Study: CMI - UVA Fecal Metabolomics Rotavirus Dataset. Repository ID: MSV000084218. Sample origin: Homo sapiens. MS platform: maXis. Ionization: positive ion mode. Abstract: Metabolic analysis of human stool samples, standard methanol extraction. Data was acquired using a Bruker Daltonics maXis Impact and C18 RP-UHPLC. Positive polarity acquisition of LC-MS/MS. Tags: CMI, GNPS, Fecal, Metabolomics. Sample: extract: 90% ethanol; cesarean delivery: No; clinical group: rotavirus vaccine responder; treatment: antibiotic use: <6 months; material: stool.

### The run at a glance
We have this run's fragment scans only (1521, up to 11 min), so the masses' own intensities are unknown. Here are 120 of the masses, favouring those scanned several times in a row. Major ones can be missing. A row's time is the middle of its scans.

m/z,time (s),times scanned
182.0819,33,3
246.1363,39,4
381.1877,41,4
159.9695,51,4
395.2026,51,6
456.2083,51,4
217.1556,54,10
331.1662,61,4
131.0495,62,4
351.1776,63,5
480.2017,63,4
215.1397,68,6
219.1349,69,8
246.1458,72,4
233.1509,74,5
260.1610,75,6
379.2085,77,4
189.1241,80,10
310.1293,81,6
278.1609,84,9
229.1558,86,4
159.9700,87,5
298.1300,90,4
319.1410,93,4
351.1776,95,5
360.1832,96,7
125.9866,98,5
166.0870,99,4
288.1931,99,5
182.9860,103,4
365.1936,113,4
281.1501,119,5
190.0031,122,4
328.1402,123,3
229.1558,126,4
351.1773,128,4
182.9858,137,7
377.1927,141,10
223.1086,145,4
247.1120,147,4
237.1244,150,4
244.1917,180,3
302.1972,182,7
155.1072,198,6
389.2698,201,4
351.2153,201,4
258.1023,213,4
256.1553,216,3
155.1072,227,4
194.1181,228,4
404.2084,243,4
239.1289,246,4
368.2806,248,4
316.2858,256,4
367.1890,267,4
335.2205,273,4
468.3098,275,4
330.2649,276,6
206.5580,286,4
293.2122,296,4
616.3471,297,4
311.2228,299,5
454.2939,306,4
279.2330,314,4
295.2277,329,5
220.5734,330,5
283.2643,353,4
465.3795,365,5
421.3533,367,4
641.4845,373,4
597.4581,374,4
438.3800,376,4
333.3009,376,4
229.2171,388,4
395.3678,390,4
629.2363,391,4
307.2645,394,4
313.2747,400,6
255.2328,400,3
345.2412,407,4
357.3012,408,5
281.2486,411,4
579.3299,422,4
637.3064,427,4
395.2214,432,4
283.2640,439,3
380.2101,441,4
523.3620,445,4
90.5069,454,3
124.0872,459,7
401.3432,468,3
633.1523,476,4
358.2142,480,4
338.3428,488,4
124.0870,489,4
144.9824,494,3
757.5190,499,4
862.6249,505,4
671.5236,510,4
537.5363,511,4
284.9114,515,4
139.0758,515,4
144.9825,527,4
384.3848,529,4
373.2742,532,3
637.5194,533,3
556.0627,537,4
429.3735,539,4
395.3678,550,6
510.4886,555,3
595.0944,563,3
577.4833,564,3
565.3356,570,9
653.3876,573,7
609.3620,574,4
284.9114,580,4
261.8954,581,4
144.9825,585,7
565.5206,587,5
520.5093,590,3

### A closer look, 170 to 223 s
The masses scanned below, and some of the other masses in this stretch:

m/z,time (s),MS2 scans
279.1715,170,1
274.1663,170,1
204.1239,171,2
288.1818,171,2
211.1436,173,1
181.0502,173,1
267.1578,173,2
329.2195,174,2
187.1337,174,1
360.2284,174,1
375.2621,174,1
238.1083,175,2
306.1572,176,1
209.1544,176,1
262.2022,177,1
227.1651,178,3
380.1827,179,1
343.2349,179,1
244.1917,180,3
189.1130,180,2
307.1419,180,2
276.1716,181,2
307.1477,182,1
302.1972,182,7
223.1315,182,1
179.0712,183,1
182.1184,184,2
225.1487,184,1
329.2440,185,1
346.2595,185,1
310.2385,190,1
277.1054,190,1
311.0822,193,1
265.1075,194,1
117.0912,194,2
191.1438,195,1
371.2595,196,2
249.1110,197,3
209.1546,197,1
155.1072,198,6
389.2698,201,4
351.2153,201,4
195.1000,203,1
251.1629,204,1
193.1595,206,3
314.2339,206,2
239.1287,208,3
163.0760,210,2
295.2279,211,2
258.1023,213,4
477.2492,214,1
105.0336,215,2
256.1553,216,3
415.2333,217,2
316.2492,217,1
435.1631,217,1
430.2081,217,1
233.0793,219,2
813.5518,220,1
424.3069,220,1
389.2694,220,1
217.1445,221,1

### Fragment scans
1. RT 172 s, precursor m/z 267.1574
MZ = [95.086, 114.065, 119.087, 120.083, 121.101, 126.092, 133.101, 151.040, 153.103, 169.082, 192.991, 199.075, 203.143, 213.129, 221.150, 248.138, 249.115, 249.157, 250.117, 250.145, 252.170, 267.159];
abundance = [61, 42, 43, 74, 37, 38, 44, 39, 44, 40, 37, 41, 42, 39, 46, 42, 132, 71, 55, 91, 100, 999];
Low-mass fragments fit 121.101 C9H13+, 95.086 C7H11+. Formula: undetermined. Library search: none.

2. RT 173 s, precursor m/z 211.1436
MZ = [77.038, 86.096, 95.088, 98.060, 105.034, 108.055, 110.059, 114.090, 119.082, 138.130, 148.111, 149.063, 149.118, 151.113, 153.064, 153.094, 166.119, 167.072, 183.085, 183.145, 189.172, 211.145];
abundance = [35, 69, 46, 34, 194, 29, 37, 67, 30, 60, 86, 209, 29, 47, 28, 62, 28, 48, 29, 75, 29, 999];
Ion formula probably C11H19N2O2+. This scan alone may not settle the call.

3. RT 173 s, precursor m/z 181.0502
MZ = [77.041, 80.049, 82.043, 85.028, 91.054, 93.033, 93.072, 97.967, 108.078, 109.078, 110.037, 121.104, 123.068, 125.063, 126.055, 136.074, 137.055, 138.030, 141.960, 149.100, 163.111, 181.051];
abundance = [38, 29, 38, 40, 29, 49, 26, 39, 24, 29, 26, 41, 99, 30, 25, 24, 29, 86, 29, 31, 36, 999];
Low-mass fragments fit 138.030 C5H4N3O2+, 91.054 C7H7+, 85.028 C4H5O2+. Formula: undetermined. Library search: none.

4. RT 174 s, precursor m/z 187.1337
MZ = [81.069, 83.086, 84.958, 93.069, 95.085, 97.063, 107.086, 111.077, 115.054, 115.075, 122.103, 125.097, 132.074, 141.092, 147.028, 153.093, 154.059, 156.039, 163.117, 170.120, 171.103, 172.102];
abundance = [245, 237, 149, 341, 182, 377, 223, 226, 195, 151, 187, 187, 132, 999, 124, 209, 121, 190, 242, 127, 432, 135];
C10H19O3+; most likely C10H18O3 as [M+H]+. No structure assigned.

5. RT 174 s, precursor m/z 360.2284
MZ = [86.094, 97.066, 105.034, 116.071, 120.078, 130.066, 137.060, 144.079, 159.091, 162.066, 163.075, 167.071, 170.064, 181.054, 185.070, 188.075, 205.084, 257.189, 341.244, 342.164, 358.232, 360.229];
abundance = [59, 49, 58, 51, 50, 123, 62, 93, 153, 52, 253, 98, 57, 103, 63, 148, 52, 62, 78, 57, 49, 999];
Low-mass fragments fit 162.066 C8H8N3O+, 159.091 C10H11N2+, 130.066 C9H8N+, 116.071 C5H10NO2+. Formula: undetermined. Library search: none.

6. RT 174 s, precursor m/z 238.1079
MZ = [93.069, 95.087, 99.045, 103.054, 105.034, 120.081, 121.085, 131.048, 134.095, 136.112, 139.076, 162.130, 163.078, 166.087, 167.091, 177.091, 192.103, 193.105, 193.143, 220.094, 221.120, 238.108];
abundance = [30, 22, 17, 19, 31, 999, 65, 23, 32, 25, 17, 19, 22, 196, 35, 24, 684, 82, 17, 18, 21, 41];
Tentatively N-lactoyl-phenylalanine, CC(O)C(=O)NC(Cc1ccccc1)C(=O)O (C12H15NO4, [M+H]+). Estimated probability 0.59. Likely class: Carboxylic acids and derivatives.
Structure candidates for C12H15NO4 [M+H]+, most likely first:
  0.59 N-lactoyl-phenylalanine, CC(O)C(=O)NC(Cc1ccccc1)C(=O)O
  0.07 3-hydroxypropionyl phenylalanine, O=C(CCO)NC(Cc1ccccc1)C(=O)O
  0.34 other
Peaks:
  120.081 C8H10N+ loss of C4H6O4
  166.087 C9H12NO2+ loss of C3H4O2
  192.103 C11H14NO2+ loss of CH2O2
  238.108 C12H16NO4+ precursor

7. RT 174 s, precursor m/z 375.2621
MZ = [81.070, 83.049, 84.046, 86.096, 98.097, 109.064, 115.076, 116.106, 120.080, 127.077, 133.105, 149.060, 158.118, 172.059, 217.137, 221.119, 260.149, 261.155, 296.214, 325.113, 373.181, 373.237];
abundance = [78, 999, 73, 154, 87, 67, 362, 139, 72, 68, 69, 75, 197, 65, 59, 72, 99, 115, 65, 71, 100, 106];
Low-mass fragments fit 158.118 C8H16NO2+, 115.076 C6H11O2+, 98.097 C6H12N+, 81.070 C6H9+. Formula candidates: C17H35N4O5+, score 0.12. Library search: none.

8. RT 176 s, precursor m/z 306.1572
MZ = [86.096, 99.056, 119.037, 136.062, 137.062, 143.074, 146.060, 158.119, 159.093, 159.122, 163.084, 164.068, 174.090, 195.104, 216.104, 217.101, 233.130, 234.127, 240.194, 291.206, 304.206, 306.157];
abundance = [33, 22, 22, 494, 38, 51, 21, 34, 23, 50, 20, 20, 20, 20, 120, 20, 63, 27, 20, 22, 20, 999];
Low-mass fragments fit 86.096 C5H12N+. Formula: undetermined. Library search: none.

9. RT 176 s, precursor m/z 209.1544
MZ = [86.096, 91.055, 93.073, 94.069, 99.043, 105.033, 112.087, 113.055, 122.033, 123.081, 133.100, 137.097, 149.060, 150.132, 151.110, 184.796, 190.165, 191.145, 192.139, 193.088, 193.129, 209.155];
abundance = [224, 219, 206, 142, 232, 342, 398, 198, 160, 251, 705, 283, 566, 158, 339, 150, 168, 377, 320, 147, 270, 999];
Mass differences fit H2O to 191.145. Low-mass fragments fit 137.097 C9H13O+, 123.081 C8H11O+, 91.055 C7H7+, 86.096 C5H12N+. Formula: undetermined. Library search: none.

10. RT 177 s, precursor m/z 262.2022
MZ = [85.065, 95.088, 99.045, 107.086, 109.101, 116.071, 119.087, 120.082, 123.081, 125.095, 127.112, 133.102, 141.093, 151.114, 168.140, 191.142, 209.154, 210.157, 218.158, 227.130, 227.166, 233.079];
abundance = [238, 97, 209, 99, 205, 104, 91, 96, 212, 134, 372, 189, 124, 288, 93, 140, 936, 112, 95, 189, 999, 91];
Composition C13H28NO4+; not identified further. This scan alone may not settle the call. Estimated probability 0.95.
Peaks:
  85.065 C5H9O+ loss of C8H19NO3
  99.045 C5H7O2+
  107.086 C8H11+
  109.101 C8H13+
  123.081 C8H11O+
  127.112 C8H15O+ loss of C5H13NO3
  133.102 C10H13+
  191.142 C13H19O+
  209.154 C13H21O2+ loss of 2 H2O + NH3

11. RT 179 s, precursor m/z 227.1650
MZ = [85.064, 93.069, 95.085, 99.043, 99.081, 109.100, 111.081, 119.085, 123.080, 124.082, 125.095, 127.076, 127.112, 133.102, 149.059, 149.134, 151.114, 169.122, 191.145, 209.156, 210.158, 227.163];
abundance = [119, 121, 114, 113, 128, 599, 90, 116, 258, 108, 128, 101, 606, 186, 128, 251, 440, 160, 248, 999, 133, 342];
C13H23O3+; most likely C13H22O3 as [M+H]+. No structure assigned. This scan alone may not settle the call. Estimated probability 0.90.
Peaks:
  85.064 C5H9O+ loss of C8H14O2
  93.069 C7H9+ loss of C6H14O3
  95.085 C7H11+ loss of C6H12O3
  99.081 C6H11O+ loss of C7H12O2
  109.100 C8H13+ loss of C5H10O3
  111.081 C7H11O+ loss of C6H12O2
  123.080 C8H11O+ loss of C5H12O2
  127.076 C7H11O2+ loss of C6H12O
  127.112 C8H15O+ loss of C5H8O2
  133.102 C10H13+
  149.134 C11H17+ loss of C2H6O3
  169.122 C10H17O2+ loss of C3H6O
  227.163 C13H23O3+ precursor

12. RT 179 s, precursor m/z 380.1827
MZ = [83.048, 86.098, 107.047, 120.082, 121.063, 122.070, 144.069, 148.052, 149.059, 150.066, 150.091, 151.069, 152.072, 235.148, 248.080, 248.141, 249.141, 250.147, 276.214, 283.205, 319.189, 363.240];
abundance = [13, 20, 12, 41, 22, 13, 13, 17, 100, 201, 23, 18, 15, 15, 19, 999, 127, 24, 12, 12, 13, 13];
Likely CCCCCC(=O)Cc1cnc2ccn(C3OC(CO)C(O)C3O)c(=O)n12 (C18H25N3O6, [M+H]+). Estimated probability 0.75. Likely class: Pyrimidine nucleosides.
Structure candidates for C18H25N3O6 [M+H]+, most likely first:
  0.75 CCCCCC(=O)Cc1cnc2ccn(C3OC(CO)C(O)C3O)c(=O)n12
  0.25 other
Peaks:
  149.059 C7H7N3O+•
  150.066 C7H8N3O+

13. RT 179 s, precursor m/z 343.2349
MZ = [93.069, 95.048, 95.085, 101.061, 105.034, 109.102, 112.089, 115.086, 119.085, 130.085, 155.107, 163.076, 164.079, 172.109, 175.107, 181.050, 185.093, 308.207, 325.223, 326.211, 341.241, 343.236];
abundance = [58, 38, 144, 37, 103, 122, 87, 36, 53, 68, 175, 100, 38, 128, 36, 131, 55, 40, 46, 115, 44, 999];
Mass differences fit H2O to 325.223. Low-mass fragments fit 155.107 C9H15O2+, 119.085 C9H11+, 115.086 C5H11N2O+, 109.102 C8H13+, 95.085 C7H11+, 93.069 C7H9+. Formula: undetermined. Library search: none.

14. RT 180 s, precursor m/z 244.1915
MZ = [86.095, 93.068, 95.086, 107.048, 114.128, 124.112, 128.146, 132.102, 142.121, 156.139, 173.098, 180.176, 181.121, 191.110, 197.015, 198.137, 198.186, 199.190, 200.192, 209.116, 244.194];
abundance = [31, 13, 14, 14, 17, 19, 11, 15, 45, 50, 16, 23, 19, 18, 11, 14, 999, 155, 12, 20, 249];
Composition C13H26NO3+; not identified further. This scan alone may not settle the call. Estimated probability 0.97.
Peaks:
  156.139 C9H18NO+ loss of C4H8O2
  198.186 C12H24NO+ loss of CH2O2
  244.194 C13H26NO3+ precursor

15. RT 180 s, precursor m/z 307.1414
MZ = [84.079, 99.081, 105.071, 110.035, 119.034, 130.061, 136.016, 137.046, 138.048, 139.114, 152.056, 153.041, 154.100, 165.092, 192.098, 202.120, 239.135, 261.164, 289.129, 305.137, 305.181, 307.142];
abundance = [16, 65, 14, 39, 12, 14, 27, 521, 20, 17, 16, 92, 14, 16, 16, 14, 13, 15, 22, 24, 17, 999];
Ion formula probably C14H19N4O4+. Estimated probability 0.59.
Structure candidates for C14H18N4O4 [M+H]+, most likely first:
  0.09 CCCC(=O)C(O)C1CCC(n2cnc3c(=O)[nH]cnc32)O1
  0.07 CCCC(=O)OCC1CCC(n2cnc3c(=O)[nH]cnc32)O1
  0.06 CC(C)C(=O)OCC1CCC(n2cnc3c(=O)[nH]cnc32)O1
  0.05 CC1(C)OC2C(CO)CC(n3cnc4c(=O)[nH]cnc43)C2O1
  0.73 other
Peaks:
  99.081 C6H11O+
  110.035 C4H4N3O+ loss of C10H15NO3
  137.046 C5H5N4O+ loss of C9H14O3
  153.041 C5H5N4O2+ loss of C9H14O2
  289.129 C14H17N4O3+ loss of H2O
  307.142 C14H19N4O4+ precursor

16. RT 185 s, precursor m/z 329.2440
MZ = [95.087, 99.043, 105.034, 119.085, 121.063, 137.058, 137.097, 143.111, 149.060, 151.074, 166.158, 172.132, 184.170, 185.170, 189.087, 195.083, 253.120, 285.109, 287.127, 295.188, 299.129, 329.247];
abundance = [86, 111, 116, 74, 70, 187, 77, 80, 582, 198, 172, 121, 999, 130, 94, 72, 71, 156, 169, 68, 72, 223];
Low-mass fragments fit 137.097 C9H13O+, 119.085 C9H11+. Formula candidates: C17H33N2O4+, score 0.12. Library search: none.

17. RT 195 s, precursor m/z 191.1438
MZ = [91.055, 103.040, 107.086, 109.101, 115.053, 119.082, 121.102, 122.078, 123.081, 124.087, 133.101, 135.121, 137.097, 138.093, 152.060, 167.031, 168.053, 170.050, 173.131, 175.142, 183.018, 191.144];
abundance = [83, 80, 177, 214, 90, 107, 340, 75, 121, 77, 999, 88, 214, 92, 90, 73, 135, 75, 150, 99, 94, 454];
Composition C13H19O+; not identified further. Estimated probability 0.96.
Structure candidates for C13H18O [M+H]+, most likely first:
  0.08 4-(2,4,4-trimethylcyclohexa-1,5-dien-1-yl)but-3-en-2-one, CC(=O)C=CC1=C(C)CC(C)(C)C=C1
  0.07 CC1(C)C2CC=C(C3(C=O)CC3)C1C2
  0.03 4-(2,6,6-Trimethylcyclohexa-1,3-dienyl)but-3-en-2-one, CC(=O)C=CC1=C(C)C=CCC1(C)C
  0.82 other
Peaks:
  91.055 C7H7+ loss of C6H12O
  107.086 C8H11+ loss of C5H8O
  109.101 C8H13+ loss of C5H6O
  121.102 C9H13+ loss of C4H6O
  123.081 C8H11O+ loss of C5H8
  133.101 C10H13+ loss of C3H6O
  137.097 C9H13O+ loss of C4H6
  191.144 C13H19O+ precursor

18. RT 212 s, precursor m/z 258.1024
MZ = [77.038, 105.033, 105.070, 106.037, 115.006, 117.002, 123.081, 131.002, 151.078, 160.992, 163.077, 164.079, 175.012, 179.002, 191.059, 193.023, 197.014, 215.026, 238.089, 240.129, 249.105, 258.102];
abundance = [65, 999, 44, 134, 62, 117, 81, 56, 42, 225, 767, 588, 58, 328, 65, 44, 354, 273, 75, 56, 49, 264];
Likely calcium adduct ion: CaC10H20NO4+. Estimated probability 0.52.

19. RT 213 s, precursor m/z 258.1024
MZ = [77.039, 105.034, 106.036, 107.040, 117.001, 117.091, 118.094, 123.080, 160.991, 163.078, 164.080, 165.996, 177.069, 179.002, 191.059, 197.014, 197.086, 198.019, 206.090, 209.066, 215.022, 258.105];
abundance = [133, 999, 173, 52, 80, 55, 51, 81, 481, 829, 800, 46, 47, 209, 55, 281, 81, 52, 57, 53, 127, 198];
Likely calcium adduct ion: CaC10H20NO4+. Estimated probability 0.52.

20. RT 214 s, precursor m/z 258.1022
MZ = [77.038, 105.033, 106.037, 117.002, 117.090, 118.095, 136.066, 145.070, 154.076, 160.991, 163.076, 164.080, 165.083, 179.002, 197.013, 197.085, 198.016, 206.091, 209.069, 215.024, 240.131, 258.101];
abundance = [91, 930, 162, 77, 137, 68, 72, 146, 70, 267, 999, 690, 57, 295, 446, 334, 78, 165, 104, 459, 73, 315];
Likely calcium adduct ion: CaC10H20NO4+. Estimated probability 0.52.

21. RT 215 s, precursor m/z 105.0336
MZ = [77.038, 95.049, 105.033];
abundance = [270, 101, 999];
C7H5O+; most likely C7H4O as [M+H]+. No structure assigned. This scan alone may not settle the call. Estimated probability 0.74.
Structure candidates for C7H4O [M+H]+, most likely first:
  0.20 bicyclo[3.1.0]hexa-1,3,5-triene-2-carbaldehyde, O=Cc1ccc2cc1-2
  0.06 bicyclo[2.2.1]hepta-1(6),3,5-trien-2-one, O=C1C=C2C=C=C1C2
  0.05 bicyclo[3.2.0]hepta-1,4,6-trien-3-one, O=c1cc2ccc-2c1
  0.69 other
Peaks:
  77.038 C6H5+ loss of CO
  105.033 C7H5O+ precursor

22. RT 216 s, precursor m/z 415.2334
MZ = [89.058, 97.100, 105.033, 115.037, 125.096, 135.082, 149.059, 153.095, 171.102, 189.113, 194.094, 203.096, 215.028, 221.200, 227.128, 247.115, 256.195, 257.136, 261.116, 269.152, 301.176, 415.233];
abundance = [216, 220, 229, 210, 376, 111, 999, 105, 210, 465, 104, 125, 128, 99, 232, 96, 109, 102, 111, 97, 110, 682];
Composition C21H35O8+; not identified further. This scan alone may not settle the call.

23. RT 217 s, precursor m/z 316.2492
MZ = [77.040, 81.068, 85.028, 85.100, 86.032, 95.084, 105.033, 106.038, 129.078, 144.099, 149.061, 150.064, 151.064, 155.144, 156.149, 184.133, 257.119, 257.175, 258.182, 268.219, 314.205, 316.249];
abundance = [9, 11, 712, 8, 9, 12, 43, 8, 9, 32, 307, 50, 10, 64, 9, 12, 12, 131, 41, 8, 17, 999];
Composition C17H34NO4+; not identified further. Estimated probability 1.00.
Peaks:
  85.028 C4H5O2+
  105.033 C7H5O+
  149.061 C9H9O2+
  155.144 C10H19O+ loss of C7H15NO3
  257.175 C14H25O4+ loss of C3H9N
  316.249 C17H34NO4+ precursor

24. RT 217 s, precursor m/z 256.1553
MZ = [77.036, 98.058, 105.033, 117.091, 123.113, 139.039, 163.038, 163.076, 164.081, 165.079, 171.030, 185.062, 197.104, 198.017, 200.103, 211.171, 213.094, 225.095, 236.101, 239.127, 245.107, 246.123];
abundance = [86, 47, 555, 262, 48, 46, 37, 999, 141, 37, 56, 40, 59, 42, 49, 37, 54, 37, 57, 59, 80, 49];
Ion formula probably C13H22NO4+. Estimated probability 0.85.
Peaks:
  105.033 C7H5O+
  117.091 C6H13O2+ loss of C7H9NO2
  139.039 C7H7O3+ loss of C6H15NO
  163.076 C10H11O2+

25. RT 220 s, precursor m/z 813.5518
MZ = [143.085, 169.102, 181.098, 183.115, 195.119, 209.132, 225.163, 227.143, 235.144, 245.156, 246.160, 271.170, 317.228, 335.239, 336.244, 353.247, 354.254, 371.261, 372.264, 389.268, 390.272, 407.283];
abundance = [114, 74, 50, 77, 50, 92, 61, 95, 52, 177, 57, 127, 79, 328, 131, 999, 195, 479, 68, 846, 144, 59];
Composition C48H77O10+; not identified further. Estimated probability 1.00.
Peaks:
  143.085 C11H11+
  169.102 C13H13+
  209.132 C16H17+
  227.143 C16H19O+
  271.170 C18H23O2+
  317.228 C24H29+
  335.239 C24H31O+
  353.247 C24H33O2+
  389.268 C24H37O4+

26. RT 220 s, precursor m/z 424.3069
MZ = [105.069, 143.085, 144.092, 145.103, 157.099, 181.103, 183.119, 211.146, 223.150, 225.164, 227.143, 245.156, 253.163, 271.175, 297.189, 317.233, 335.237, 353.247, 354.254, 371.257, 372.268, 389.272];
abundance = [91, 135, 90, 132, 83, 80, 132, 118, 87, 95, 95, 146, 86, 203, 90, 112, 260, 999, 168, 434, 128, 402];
Likely 7-Ketodeoxycholic acid, CC(CCC(=O)O)C1CCC2C3C(=O)CC4CC(O)CCC4(C)C3CC(O)C12C or a close isomer (C24H38O5, [M+NH4]+). Estimated probability 0.81. Likely class: Steroids and steroid derivatives.
Structure candidates for C24H38O5 [M+NH4]+, most likely first:
  0.45 7-Ketodeoxycholic acid, CC(CCC(=O)O)C1CCC2C3C(=O)CC4CC(O)CCC4(C)C3CC(O)C12C
  0.55 other
Peaks:
  105.069 C8H9+
  143.085 C11H11+
  225.164 C17H21+
  227.143 C16H19O+
  317.233 C17H33O5+ loss of C7H9N
  335.237 C24H31O+
  353.247 C24H33O2+
  371.257 C24H35O3+ loss of 2 H2O + NH3
  372.268 C24H36O3+•

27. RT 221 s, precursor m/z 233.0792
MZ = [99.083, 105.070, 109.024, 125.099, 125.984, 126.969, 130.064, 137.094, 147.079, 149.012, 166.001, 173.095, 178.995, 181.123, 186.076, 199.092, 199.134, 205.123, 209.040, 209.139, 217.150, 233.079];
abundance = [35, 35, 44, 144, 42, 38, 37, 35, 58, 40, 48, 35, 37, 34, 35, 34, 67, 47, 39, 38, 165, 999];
Ion formula probably C11H14NaO4+. This scan alone may not settle the call.

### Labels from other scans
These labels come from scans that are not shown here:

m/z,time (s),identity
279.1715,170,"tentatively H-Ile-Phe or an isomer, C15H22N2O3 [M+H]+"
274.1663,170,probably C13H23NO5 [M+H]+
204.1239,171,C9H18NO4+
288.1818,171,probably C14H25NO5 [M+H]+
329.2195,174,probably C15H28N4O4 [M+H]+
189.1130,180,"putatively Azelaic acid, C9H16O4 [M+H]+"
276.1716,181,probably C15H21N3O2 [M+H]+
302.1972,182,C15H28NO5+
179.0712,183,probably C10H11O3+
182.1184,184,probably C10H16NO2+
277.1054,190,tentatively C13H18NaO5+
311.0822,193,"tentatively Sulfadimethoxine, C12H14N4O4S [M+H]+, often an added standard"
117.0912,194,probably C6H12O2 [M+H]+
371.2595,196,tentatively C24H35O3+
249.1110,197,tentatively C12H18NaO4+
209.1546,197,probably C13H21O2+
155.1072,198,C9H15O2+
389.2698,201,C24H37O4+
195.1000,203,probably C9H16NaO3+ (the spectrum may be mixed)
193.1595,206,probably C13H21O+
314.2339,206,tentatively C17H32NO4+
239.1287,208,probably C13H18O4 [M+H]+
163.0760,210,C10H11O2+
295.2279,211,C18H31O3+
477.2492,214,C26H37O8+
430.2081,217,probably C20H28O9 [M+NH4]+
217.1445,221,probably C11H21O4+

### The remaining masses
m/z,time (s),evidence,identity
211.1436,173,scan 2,tentatively C11H19N2O2+
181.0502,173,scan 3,unlabelled
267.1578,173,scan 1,unlabelled
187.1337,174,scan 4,probably C10H18O3 [M+H]+
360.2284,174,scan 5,unlabelled
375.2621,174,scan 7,unlabelled
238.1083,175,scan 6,"tentatively N-lactoyl-phenylalanine, C12H15NO4 [M+H]+"
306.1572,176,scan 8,unlabelled
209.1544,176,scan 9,unlabelled
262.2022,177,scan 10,probably C13H28NO4+
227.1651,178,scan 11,probably C13H22O3 [M+H]+
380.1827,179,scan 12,"likely CCCCCC(=O)Cc1cnc2ccn(C3OC(CO)C(O)C3O)c(=O)n12, C18H25N3O6 [M+H]+"
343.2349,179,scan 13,unlabelled
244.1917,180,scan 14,probably C13H26NO3+
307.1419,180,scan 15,tentatively C14H19N4O4+
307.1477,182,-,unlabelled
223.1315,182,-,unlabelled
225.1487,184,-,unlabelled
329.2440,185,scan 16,unlabelled
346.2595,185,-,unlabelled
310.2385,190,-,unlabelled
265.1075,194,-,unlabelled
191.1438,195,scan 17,C13H19O+
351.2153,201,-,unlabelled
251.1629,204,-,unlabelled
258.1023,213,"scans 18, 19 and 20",probably a calcium adduct ion
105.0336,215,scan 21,probably C7H4O [M+H]+
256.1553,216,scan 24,tentatively C13H22NO4+
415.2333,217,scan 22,probably C21H35O8+
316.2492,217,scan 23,C17H34NO4+
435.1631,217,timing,probably [M+Na]+ of the molecule that gives 430.2081 (C20H28O9)
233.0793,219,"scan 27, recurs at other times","tentatively C11H14NaO4+ (perhaps background, or a peak's tail)"
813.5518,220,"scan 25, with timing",probably [2M+H]+ of the molecule that gives 424.3069 (likely 7-Ketodeoxycholic acid or an isomer)
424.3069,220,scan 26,"likely 7-Ketodeoxycholic acid or an isomer, C24H38O5 [M+NH4]+"
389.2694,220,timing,probably [M+H-H2O]+ of the molecule that gives 424.3069 (likely 7-Ketodeoxycholic acid or an isomer)

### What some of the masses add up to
- At 217 s, 2 masses probably come from one molecule, C20H28O9: 430.2081 [M+NH4]+ and 435.1631 [M+Na]+.
- At 220 s, 3 masses probably come from one molecule, likely 7-Ketodeoxycholic acid or an isomer (C24H38O5): 424.3069 [M+NH4]+, 389.2694 [M+H-H2O]+ and 813.5518 [2M+H]+.